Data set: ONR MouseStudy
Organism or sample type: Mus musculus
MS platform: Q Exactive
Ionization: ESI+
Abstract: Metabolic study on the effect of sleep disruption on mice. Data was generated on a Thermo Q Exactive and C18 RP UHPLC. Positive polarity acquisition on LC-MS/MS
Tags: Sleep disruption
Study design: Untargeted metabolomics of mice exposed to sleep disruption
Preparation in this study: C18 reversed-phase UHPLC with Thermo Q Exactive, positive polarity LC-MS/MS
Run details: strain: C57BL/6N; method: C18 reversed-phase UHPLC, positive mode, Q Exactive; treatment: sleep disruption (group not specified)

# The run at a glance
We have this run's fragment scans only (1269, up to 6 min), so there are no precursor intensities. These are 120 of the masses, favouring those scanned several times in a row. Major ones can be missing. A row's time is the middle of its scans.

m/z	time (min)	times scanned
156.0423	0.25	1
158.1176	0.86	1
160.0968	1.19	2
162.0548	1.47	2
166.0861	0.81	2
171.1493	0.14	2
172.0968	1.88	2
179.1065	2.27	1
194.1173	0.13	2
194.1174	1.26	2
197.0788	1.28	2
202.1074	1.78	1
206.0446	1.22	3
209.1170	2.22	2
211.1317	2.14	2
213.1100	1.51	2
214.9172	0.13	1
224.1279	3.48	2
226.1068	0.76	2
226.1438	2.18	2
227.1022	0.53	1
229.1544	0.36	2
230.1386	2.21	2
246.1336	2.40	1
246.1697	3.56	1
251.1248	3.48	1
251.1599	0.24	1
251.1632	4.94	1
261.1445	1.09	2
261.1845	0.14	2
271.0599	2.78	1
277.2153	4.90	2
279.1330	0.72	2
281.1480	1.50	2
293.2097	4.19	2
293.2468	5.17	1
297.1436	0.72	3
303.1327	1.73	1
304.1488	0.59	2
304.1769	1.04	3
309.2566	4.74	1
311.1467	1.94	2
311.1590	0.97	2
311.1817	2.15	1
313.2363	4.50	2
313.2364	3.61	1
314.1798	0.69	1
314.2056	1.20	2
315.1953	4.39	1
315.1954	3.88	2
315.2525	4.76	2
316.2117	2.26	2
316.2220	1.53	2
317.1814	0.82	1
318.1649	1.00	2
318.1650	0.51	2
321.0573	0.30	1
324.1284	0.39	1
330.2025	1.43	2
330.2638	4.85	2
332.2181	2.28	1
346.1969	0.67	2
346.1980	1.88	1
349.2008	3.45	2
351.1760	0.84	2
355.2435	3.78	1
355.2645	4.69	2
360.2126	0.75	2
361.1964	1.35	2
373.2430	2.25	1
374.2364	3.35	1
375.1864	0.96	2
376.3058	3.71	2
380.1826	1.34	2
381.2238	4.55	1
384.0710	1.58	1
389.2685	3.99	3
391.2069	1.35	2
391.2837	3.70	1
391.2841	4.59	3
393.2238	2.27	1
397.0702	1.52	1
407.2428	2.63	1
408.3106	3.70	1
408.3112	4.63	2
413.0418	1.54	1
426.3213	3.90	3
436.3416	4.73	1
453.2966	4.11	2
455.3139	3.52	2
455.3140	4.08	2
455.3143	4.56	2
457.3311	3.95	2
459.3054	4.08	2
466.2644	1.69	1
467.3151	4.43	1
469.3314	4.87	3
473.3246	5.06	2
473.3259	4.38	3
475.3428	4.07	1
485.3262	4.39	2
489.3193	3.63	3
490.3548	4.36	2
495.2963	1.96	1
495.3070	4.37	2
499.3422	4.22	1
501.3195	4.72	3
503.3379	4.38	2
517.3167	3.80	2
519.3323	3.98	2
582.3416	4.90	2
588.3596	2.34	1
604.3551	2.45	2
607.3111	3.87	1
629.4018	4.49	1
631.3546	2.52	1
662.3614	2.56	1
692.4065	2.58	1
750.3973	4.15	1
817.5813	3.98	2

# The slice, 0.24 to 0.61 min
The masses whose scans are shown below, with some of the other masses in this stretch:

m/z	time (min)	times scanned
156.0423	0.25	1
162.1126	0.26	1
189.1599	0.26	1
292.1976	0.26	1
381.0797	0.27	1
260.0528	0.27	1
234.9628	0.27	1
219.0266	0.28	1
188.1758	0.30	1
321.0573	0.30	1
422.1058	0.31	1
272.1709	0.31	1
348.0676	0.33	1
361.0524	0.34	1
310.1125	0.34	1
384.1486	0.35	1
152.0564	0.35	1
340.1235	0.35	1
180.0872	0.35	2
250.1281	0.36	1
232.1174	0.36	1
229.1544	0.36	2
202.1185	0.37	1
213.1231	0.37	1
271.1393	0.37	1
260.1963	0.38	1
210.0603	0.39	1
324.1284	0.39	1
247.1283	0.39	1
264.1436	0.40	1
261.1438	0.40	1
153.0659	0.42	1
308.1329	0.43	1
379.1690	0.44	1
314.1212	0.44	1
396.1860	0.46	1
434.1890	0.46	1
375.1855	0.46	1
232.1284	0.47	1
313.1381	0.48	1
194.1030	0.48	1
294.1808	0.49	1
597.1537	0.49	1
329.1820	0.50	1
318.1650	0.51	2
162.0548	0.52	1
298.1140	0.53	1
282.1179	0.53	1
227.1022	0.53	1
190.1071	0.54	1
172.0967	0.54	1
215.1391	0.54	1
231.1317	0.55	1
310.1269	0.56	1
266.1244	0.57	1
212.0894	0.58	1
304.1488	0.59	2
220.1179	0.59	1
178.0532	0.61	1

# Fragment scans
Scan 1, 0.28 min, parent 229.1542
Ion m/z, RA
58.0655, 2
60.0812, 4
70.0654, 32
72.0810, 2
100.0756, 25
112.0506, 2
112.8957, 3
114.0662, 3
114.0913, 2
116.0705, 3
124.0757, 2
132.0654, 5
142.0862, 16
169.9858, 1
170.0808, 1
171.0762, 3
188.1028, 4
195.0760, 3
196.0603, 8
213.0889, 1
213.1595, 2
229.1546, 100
Composition C11H21N2O3+; not identified further. This scan alone may not settle the call.
Assigned peaks: 58.0655 C3H8N+ | 60.0812 C3H10N+ | 70.0654 C4H8N+ | 72.0810 C4H10N+ | 100.0756 C5H10NO+ | 114.0913 C6H12NO+ | 116.0705 C5H10NO2+ | 124.0757 C7H10NO+ | 132.0654 C5H10NO3+ | 142.0862 C7H12NO2+ | 170.0808 C8H12NO3+ | 171.0762 C7H11N2O3+ | 229.1546 C11H21N2O3+ (precursor)
Possible structures (probability): C[N+](C)(C)CCC(=O)N1CCCC1C(=O)O as [M]+ (in silico): 13% | Tmap, CC(C(=O)N1CCCC1C(=O)[O-])[N+](C)(C)C as [M]+: 4% | other: 83%

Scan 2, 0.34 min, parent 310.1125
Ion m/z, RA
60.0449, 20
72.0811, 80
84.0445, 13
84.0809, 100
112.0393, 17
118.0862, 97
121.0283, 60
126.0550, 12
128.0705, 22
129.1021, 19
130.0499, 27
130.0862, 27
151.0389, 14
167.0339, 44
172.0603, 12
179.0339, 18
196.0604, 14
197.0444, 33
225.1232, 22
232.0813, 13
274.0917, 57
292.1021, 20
Ion C11H20NO9+, likely [M+H]+ of C11H19NO9; structure open. This scan alone may not settle the call.
Assigned peaks: 60.0449 C2H6NO+ | 72.0811 C4H10N+ | 84.0445 C4H6NO+ | 84.0809 C5H10N+ | 112.0393 C5H6NO2+ | 118.0862 C5H12NO2+ | 121.0283 C7H5O2+ | 126.0550 C6H8NO2+ | 128.0705 C6H10NO2+ | 130.0499 C5H8NO3+ | 130.0862 C6H12NO2+ | 151.0389 C8H7O3+ | 167.0339 C8H7O4+ | 172.0603 C7H10NO4+ | 179.0339 C9H7O4+ | 196.0604 C9H10NO4+ | 197.0444 C9H9O5+ | 232.0813 C9H14NO6+ | 274.0917 C11H16NO7+ | 292.1021 C11H18NO8+

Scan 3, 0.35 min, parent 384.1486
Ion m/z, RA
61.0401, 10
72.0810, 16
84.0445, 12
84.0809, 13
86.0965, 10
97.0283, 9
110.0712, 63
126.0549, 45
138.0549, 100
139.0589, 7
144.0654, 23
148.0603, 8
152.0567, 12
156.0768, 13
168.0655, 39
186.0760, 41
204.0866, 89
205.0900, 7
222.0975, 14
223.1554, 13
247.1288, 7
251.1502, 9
[M+H]+ of C14H25NO11: Gal.beta.1-4GlcNAc, CC(=O)NC1C(O)OC(CO)C(OC2OC(CO)C(O)C(O)C2O)C1O, or an isomer much like it.
Assigned peaks: 72.0810 C4H10N+ | 84.0445 C4H6NO+ | 84.0809 C5H10N+ | 86.0965 C5H12N+ | 97.0283 C5H5O2+ | 126.0549 C6H8NO2+ | 138.0549 C7H8NO2+ | 144.0654 C6H10NO3+ | 148.0603 C5H10NO4+ | 168.0655 C8H10NO3+ | 186.0760 C8H12NO4+ | 204.0866 C8H14NO5+ | 222.0975 C8H16NO6+ | 251.1502 C11H23O6+
Possible structures for C14H25NO11 [M+H]+ (probability): Gal.beta.1-4GlcNAc, CC(=O)NC1C(O)OC(CO)C(OC2OC(CO)C(O)C(O)C2O)C1O: 26% | Glycan Lacto-N-biose, CC(=O)NC1C(O)OC(CO)C(O)C1OC1OC(CO)C(O)C(O)C1O: 14% | beta-Galp-(1->6)-GlcNAcp, CC(=O)NC1C(O)OC(COC2OC(CO)C(O)C(O)C2O)C(O)C1O: 7% | beta-GalpNAc-(1->2)-Galp, CC(=O)NC1C(OC2C(O)OC(CO)C(O)C2O)OC(CO)C(O)C1O: 3% | other: 50%

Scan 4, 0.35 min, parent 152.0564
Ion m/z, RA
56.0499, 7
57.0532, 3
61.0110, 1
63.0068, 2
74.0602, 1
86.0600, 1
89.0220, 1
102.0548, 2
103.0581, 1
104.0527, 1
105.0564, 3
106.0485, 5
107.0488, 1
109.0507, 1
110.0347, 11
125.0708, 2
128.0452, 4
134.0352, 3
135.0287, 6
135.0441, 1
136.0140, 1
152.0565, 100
Composition C5H6N5O+; not identified further. This scan alone may not settle the call.

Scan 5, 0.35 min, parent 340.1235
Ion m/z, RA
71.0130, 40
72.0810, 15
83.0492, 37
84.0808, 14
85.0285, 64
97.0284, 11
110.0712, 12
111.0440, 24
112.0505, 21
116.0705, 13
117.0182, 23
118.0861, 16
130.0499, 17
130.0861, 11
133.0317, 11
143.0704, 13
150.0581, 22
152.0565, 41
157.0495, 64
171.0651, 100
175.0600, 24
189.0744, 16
Ion C12H22NO10+, likely [M+NH4]+ of C12H18O10; structure open.
Assigned peaks: 71.0130 C3H3O2+ | 83.0492 C5H7O+ | 85.0285 C4H5O2+ | 97.0284 C5H5O2+ | 111.0440 C6H7O2+ | 117.0182 C4H5O4+ | 143.0704 C7H11O3+ | 157.0495 C7H9O4+ | 171.0651 C8H11O4+ | 175.0600 C7H11O5+

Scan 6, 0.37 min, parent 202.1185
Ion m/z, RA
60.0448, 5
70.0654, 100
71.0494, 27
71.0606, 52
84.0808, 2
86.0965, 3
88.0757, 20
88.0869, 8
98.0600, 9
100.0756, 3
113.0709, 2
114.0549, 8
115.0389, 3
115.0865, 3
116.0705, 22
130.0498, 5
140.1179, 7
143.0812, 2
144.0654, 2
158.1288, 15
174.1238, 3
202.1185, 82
Formula C8H15N3O3, ion [M+H]+. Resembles 2-Oxo-5-(3,3-dimethylguanidine-1-yl)pentanoic acid (CN(C)C(=N)NCCCC(=O)C(=O)O) but not peak for peak; possibly an isomer.
Assigned peaks: 70.0654 C4H8N+ | 71.0606 C3H7N2+ | 88.0869 C3H10N3+ | 114.0549 C5H8NO2+ | 115.0389 C5H7O3+ | 140.1179 C7H14N3+ | 158.1288 C7H16N3O+ | 174.1238 C7H16N3O2+ | 202.1185 C8H16N3O3+ (precursor)

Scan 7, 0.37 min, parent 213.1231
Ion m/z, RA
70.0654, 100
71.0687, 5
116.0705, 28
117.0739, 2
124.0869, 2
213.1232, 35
Likely Pro-Pro, O=C(O)C1CCCN1C(=O)C1CCCN1 or a close isomer (C10H16N2O3, [M+H]+).
Assigned peaks: 70.0654 C4H8N+ | 116.0705 C5H10NO2+ | 213.1232 C10H17N2O3+ (precursor)

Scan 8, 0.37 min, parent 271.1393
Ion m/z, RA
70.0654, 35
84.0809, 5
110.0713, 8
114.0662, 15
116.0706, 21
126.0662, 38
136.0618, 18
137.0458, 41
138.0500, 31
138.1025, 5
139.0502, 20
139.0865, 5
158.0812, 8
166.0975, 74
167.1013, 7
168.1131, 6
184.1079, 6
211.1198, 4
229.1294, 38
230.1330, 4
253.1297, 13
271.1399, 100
Ion C11H19N4O4+, likely [M+H]+ of C11H18N4O4; structure open.
Assigned peaks: 70.0654 C4H8N+ | 84.0809 C5H10N+ | 110.0713 C5H8N3+ | 114.0662 C4H8N3O+ | 116.0706 C5H10NO2+ | 126.0662 C5H8N3O+ | 137.0458 C5H5N4O+ | 138.1025 C7H12N3+ | 139.0502 C6H7N2O2+ | 139.0865 C7H11N2O+ | 158.0812 C7H12NO3+ | 166.0975 C8H12N3O+ | 168.1131 C8H14N3O+ | 184.1079 C8H14N3O2+ | 211.1198 C9H15N4O2+ | 229.1294 C9H17N4O3+ | 253.1297 C11H17N4O3+ | 271.1399 C11H19N4O4+ (precursor)
Possible structures for C11H18N4O4 [M+H]+ (probability): CC(=O)NC(CCCN=C1NC(=O)C(C)N1)C(=O)O (in silico): 20% | other: 80%

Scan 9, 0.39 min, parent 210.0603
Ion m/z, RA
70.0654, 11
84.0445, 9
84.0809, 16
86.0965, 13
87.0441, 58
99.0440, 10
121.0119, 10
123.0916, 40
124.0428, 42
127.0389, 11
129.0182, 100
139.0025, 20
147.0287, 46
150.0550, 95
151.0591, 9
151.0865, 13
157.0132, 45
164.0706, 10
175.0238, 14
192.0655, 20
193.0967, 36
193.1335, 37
Composition C6H12NO7+; not identified further.
Assigned peaks: 70.0654 C4H8N+ | 84.0445 C4H6NO+ | 87.0441 C4H7O2+ | 99.0440 C5H7O2+ | 129.0182 C5H5O4+ | 147.0287 C5H7O5+ | 157.0132 C6H5O5+ | 175.0238 C6H7O6+
Possible structures for C6H8O7 [M+NH4]+ (probability): Citric acid, O=C(O)CC(O)(CC(=O)O)C(=O)O: 16% | Glucaro-1,4-lactone, O=C1OC(C(O)C(=O)O)C(O)C1O: 3% | other: 81%

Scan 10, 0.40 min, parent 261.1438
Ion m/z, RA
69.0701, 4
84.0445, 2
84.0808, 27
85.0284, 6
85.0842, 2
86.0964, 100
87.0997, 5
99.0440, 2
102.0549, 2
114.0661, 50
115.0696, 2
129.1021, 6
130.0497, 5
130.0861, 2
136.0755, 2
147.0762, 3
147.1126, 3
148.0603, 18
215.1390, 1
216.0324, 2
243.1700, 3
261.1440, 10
Ion C11H21N2O5+, likely [M+H]+ of C11H20N2O5; structure open. Likely class: Carboxylic acids and derivatives.
Assigned peaks: 84.0808 C5H10N+ | 85.0284 C4H5O2+ | 86.0964 C5H12N+ | 129.1021 C6H13N2O+ | 130.0497 C5H8NO3+ | 148.0603 C5H10NO4+ | 261.1440 C11H21N2O5+ (precursor)
Possible structures for C11H20N2O5 [M+H]+ (probability): Isoleucylglutamate, CCC(C)C(N)C(=O)NC(CCC(=O)O)C(=O)O: 16% | Leu-Glu, CC(C)CC(N)C(=O)NC(CCC(=O)O)C(=O)O: 8% | other: 76%

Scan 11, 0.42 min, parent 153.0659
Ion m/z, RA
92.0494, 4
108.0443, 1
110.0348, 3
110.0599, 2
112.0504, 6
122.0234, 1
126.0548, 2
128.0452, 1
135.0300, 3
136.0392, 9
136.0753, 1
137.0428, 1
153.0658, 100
Likely N1-Methyl-4-pyridone-3-carboxamide, Cn1ccc(=O)c(C(N)=O)c1 (C7H8N2O2, [M+H]+).
Assigned peaks: 92.0494 C6H6N+ | 108.0443 C6H6NO+ | 110.0599 C6H8NO+ | 122.0234 C6H4NO2+ | 126.0548 C6H8NO2+ | 136.0392 C7H6NO2+ | 153.0658 C7H9N2O2+ (precursor)
Possible structures for C7H8N2O2 [M+H]+ (probability): N1-Methyl-4-pyridone-3-carboxamide, Cn1ccc(=O)c(C(N)=O)c1: 85% | 6-methyl-4-oxo-1H-pyridine-3-carboxamide, Cc1cc(=O)c(C(N)=O)c[nH]1: 4% | other: 11%

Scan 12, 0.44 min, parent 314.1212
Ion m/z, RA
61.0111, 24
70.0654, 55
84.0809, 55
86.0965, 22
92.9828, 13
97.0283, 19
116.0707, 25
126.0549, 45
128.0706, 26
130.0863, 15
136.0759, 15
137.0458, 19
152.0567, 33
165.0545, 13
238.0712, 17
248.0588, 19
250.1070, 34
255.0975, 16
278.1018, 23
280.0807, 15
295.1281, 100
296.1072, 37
Ion C14H20NO7+, likely [M+H]+ of C14H19NO7; structure open. This scan alone may not settle the call.
Assigned peaks: 70.0654 C4H8N+ | 84.0809 C5H10N+ | 86.0965 C5H12N+ | 97.0283 C5H5O2+ | 116.0707 C5H10NO2+ | 126.0549 C6H8NO2+ | 128.0706 C6H10NO2+ | 130.0863 C6H12NO2+ | 136.0759 C8H10NO+ | 165.0545 C9H9O3+ | 238.0712 C11H12NO5+ | 250.1070 C13H16NO4+ | 278.1018 C14H16NO5+ | 280.0807 C13H14NO6+

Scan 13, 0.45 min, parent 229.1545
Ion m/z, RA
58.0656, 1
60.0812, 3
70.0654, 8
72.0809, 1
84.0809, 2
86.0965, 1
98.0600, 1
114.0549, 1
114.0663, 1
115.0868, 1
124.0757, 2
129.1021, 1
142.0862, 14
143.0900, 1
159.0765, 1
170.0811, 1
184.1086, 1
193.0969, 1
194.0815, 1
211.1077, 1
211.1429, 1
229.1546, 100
Tentatively Tmap, CC(C(=O)N1CCCC1C(=O)[O-])[N+](C)(C)C (C11H21N2O3, [M]+).
Assigned peaks: 58.0656 C3H8N+ | 60.0812 C3H10N+ | 70.0654 C4H8N+ | 72.0809 C4H10N+ | 84.0809 C5H10N+ | 86.0965 C5H12N+ | 98.0600 C5H8NO+ | 114.0549 C5H8NO2+ | 124.0757 C7H10NO+ | 129.1021 C6H13N2O+ | 142.0862 C7H12NO2+ | 170.0811 C8H12NO3+ | 229.1546 C11H21N2O3+ (precursor)
Possible structures for C11H20N2O3 [M]+ (probability): Tmap, CC(C(=O)N1CCCC1C(=O)[O-])[N+](C)(C)C: 69% | other: 31%

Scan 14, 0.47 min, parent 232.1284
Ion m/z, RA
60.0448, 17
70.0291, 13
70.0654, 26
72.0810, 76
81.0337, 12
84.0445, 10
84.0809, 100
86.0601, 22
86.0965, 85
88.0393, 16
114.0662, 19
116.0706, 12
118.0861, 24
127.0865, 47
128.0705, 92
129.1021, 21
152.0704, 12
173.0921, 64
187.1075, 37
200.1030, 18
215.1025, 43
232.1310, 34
Formula only (level 4): C9H17N3O4, [M+H]+.
Assigned peaks: 60.0448 C2H6NO+ | 70.0291 C3H4NO+ | 70.0654 C4H8N+ | 72.0810 C4H10N+ | 81.0337 C5H5O+ | 84.0445 C4H6NO+ | 84.0809 C5H10N+ | 86.0601 C4H8NO+ | 86.0965 C5H12N+ | 88.0393 C3H6NO2+ | 114.0662 C4H8N3O+ | 116.0706 C5H10NO2+ | 118.0861 C5H12NO2+ | 127.0865 C6H11N2O+ | 128.0705 C6H10NO2+ | 129.1021 C6H13N2O+ | 152.0704 C8H10NO2+ | 173.0921 C7H13N2O3+ | 187.1075 C8H15N2O3+ | 200.1030 C8H14N3O3+ | 215.1025 C9H15N2O4+ | 232.1310 C9H18N3O4+ (precursor)

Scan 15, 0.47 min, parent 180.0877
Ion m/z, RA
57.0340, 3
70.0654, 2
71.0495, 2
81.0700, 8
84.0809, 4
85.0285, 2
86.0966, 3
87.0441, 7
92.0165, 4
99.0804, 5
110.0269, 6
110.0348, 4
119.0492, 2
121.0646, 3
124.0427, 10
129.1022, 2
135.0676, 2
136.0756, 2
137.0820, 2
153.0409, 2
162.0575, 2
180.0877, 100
Ion formula probably C7H10N5O+. This spectrum alone may not be enough to confirm it.

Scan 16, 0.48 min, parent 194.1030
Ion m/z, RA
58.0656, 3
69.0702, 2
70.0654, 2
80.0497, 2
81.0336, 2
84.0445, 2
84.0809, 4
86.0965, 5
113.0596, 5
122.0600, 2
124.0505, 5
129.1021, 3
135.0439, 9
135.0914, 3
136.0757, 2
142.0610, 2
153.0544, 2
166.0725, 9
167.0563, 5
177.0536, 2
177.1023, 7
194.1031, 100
Ion formula probably C8H12N5O+. This spectrum alone may not be enough to confirm it.

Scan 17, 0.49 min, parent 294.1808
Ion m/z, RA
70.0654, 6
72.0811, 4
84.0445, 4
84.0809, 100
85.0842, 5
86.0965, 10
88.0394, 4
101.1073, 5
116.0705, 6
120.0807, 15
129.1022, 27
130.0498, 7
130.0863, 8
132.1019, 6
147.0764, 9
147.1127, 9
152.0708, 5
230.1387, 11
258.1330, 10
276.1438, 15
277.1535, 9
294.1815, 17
Composition C15H24N3O3+; not identified further. Likely class: Carboxylic acids and derivatives.
Assigned peaks: 70.0654 C4H8N+ | 72.0811 C4H10N+ | 84.0445 C4H6NO+ | 84.0809 C5H10N+ | 86.0965 C5H12N+ | 88.0394 C3H6NO2+ | 101.1073 C5H13N2+ | 116.0705 C5H10NO2+ | 120.0807 C8H10N+ | 129.1022 C6H13N2O+ | 130.0498 C5H8NO3+ | 130.0863 C6H12NO2+ | 132.1019 C6H14NO2+ | 147.0764 C5H11N2O3+ | 147.1127 C6H15N2O2+ | 152.0708 C8H10NO2+ | 277.1535 C15H21N2O3+ | 294.1815 C15H24N3O3+ (precursor)

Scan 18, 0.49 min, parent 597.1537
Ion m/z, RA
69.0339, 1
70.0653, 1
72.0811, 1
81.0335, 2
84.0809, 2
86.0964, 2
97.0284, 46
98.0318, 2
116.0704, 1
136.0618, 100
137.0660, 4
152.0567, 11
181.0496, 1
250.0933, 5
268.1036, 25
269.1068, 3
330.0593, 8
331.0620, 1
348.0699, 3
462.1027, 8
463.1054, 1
[M+H]+ of C20H25N10O10P; a weak lead is Nc1ncnc2c1ncn2C1OC(COP(=O)(O)OC2C(CO)OC(n3cnc4c(N)ncnc43)C2O)C(O)C1O or something close to it.
Assigned peaks: 97.0284 C5H5O2+ | 136.0618 C5H6N5+ | 152.0567 C5H6N5O+
Possible structures for C20H25N10O10P [M+H]+ (probability): Nc1ncnc2c1ncn2C1OC(COP(=O)(O)OC2C(CO)OC(n3cnc4c(N)ncnc43)C2O)C(O)C1O: 32% | Nc1ncnc2c1ncn2C1OC(COP(=O)(O)OC2C(O)C(CO)OC2n2cnc3c(N)ncnc32)C(O)C1O: 10% | Nc1ncnc2c1ncn2C1OC(COP(=O)(O)OCC2OC(n3cnc4c(N)ncnc43)C(O)C2O)C(O)C1O: 4% | COC1OC(n2cnc3c(N)ncnc32)C(O)C1OP(=O)(O)OCC1OC(n2cnc3c(N)ncnc32)C(O)C1O: 4% | other: 50%

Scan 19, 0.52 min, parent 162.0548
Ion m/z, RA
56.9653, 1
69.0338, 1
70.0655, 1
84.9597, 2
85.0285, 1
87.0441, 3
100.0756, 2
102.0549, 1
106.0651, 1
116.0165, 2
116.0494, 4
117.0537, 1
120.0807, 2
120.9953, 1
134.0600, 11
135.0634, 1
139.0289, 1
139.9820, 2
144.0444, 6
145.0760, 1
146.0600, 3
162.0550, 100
Ion C9H8NO2+, likely [M+H]+ of C9H7NO2; structure open.
Assigned peaks: 69.0338 C4H5O+ | 85.0285 C4H5O2+ | 106.0651 C7H8N+ | 116.0494 C8H6N+ | 134.0600 C8H8NO+ | 144.0444 C9H6NO+ | 162.0550 C9H8NO2+ (precursor)
Possible structures for C9H7NO2 [M+H]+ (probability): 4,6-Dihydroxyquinoline, O=c1cc[nH]c2ccc(O)cc12: 10% | Quinoline-4,8-diol, Oc1ccnc2c(O)cccc12: 7% | 2,8-Quinolinediol, O=c1ccc2cccc(O)c2[nH]1: 5% | other: 78%

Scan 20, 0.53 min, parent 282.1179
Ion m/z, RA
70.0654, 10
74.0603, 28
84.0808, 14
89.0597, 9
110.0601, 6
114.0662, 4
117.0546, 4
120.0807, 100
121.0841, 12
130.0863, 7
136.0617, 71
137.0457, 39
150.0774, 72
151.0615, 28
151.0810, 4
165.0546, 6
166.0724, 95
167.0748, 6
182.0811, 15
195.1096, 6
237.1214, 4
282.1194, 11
Composition C11H16N5O4+; not identified further.
Assigned peaks: 70.0654 C4H8N+ | 74.0603 C3H8NO+ | 84.0808 C5H10N+ | 89.0597 C4H9O2+ | 110.0601 C6H8NO+ | 120.0807 C8H10N+ | 130.0863 C6H12NO2+ | 136.0617 C5H6N5+ | 137.0457 C5H5N4O+ | 150.0774 C6H8N5+ | 151.0615 C6H7N4O+ | 166.0724 C6H8N5O+ | 182.0811 C9H12NO3+ | 282.1194 C11H16N5O4+ (precursor)

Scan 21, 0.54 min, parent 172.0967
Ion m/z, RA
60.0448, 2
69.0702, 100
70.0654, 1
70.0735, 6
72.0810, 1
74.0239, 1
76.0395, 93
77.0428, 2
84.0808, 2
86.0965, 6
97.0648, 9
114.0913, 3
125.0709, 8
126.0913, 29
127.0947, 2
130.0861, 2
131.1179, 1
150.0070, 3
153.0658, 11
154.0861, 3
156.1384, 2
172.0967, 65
Composition C8H14NO3+; not identified further. Likely class: Carboxylic acids and derivatives.
Assigned peaks: 69.0702 C5H9+ | 76.0395 C2H6NO2+ | 86.0965 C5H12N+ | 97.0648 C6H9O+ | 126.0913 C7H12NO+ | 172.0967 C8H14NO3+ (precursor)

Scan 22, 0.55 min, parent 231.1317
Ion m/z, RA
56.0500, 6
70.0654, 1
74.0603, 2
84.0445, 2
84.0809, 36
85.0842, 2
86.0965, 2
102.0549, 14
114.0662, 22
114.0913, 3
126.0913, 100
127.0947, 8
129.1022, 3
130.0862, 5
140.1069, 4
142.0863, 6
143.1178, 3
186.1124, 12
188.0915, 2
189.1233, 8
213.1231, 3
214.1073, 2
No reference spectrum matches. No formula scored well.

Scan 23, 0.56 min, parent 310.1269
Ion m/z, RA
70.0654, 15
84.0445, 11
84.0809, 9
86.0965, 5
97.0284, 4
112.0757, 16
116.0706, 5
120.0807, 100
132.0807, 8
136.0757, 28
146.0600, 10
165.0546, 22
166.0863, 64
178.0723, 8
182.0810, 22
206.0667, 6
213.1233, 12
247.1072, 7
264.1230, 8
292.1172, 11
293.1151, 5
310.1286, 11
Composition C15H20NO6+; not identified further.
Assigned peaks: 70.0654 C4H8N+ | 84.0445 C4H6NO+ | 84.0809 C5H10N+ | 86.0965 C5H12N+ | 97.0284 C5H5O2+ | 112.0757 C6H10NO+ | 116.0706 C5H10NO2+ | 120.0807 C8H10N+ | 132.0807 C9H10N+ | 136.0757 C8H10NO+ | 146.0600 C9H8NO+ | 165.0546 C9H9O3+ | 166.0863 C9H12NO2+ | 182.0810 C9H12NO3+ | 206.0667 C7H12NO6+ | 264.1230 C14H18NO4+ | 292.1172 C15H18NO5+ | 310.1286 C15H20NO6+ (precursor)

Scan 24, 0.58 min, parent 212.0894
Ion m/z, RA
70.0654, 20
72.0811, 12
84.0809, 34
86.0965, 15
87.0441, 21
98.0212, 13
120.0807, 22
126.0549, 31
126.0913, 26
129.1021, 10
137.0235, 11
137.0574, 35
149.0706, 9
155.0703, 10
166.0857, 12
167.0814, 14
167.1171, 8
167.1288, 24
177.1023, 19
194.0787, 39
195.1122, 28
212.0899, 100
Ion C8H15NNaO4+, likely [M+Na]+ of C8H15NO4; structure open. Likely class: Carboxylic acids and derivatives. This ion alone may not settle the call.
Assigned peaks: 70.0654 C4H8N+ | 72.0811 C4H10N+ | 84.0809 C5H10N+ | 86.0965 C5H12N+ | 87.0441 C4H7O2+ | 98.0212 C2H5NNaO2+ | 120.0807 C8H10N+ | 126.0549 C6H8NO2+ | 126.0913 C7H12NO+ | 137.0574 C6H10NaO2+ | 155.0703 C8H11O3+ | 194.0787 C8H13NNaO3+ | 212.0899 C8H15NNaO4+ (precursor)

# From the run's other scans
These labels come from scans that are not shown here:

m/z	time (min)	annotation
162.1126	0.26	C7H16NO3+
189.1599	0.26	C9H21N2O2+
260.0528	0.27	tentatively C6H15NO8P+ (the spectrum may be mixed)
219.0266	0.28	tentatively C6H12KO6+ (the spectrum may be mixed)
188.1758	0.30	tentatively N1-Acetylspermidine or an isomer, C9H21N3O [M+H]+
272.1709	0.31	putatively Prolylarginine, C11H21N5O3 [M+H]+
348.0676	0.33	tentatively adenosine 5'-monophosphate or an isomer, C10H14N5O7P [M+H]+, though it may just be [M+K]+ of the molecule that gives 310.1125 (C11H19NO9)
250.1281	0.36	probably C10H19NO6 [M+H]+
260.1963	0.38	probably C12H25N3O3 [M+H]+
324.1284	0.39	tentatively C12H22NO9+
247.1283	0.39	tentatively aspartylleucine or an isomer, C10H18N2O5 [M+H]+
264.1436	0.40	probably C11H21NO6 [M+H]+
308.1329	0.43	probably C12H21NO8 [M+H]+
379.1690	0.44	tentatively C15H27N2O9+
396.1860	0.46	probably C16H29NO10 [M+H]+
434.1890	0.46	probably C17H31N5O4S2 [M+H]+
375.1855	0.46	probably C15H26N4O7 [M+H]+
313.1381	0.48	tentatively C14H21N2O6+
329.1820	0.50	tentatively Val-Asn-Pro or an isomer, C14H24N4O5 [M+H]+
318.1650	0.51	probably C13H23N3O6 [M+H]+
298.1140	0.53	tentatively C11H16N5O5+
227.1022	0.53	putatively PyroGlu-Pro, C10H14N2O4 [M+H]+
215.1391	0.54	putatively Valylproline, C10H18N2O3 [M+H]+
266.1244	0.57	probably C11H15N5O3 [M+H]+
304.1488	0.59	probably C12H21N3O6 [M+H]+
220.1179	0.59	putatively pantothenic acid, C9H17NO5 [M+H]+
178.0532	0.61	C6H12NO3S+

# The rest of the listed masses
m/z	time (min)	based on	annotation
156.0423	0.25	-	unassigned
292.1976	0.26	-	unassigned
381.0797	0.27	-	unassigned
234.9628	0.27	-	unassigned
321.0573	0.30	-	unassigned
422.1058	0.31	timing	probably [M+K]+ of the molecule that gives 384.1486 (Gal.beta.1-4GlcNAc or an isomer)
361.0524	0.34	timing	probably [M+K]+ of the molecule that gives 340.1235 (C12H18O10)
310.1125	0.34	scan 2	probably C11H19NO9 [M+H]+
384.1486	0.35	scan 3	Gal.beta.1-4GlcNAc or an isomer, C14H25NO11 [M+H]+
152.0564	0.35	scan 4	probably C5H6N5O+
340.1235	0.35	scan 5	probably C12H18O10 [M+NH4]+
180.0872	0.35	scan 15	tentatively C7H10N5O+
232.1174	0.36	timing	probably [M+H-H2O]+ of the molecule that gives 250.1281 (C10H19NO6)
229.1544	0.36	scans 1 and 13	tentatively Tmap, C11H21N2O3 [M]+
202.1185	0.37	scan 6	tentatively 2-Oxo-5-(3,3-dimethylguanidine-1-yl)pentanoic acid or an isomer, C8H15N3O3 [M+H]+
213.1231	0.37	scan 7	likely Pro-Pro or an isomer, C10H16N2O3 [M+H]+
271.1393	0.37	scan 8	probably C11H18N4O4 [M+H]+
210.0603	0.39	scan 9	C6H12NO7+
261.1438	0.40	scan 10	probably C11H20N2O5 [M+H]+
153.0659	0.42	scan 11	likely N1-Methyl-4-pyridone-3-carboxamide, C7H8N2O2 [M+H]+
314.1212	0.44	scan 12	probably C14H19NO7 [M+H]+
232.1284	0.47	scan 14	probably C9H17N3O4 [M+H]+
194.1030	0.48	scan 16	tentatively C8H12N5O+
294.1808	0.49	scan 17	C15H24N3O3+
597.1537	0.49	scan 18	tentatively Nc1ncnc2c1ncn2C1OC(COP(=O)(O)OC2C(CO)OC(n3cnc4c(N)ncnc43)C2O)C(O)C1O or an isomer, C20H25N10O10P [M+H]+
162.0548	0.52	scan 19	probably C9H7NO2 [M+H]+
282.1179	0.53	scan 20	C11H16N5O4+
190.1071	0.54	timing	probably [M+H]+ of the molecule that gives 212.0894 (C8H15NO4)
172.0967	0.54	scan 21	C8H14NO3+
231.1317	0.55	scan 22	unassigned
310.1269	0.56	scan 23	C15H20NO6+
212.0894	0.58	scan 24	probably C8H15NO4 [M+Na]+

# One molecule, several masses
- At 0.35 min, 2 masses probably come from one molecule, Gal.beta.1-4GlcNAc or an isomer (C14H25NO11): 384.1486 [M+H]+ and 422.1058 [M+K]+.
- At 0.35 min, 2 masses probably come from one molecule, C12H18O10: 340.1235 [M+NH4]+ and 361.0524 [M+K]+.
- At 0.36 min, 2 masses probably come from one molecule, C10H19NO6: 250.1281 [M+H]+ and 232.1174 [M+H-H2O]+.
- At 0.58 min, 2 masses probably come from one molecule, C8H15NO4: 212.0894 [M+Na]+ and 190.1071 [M+H]+.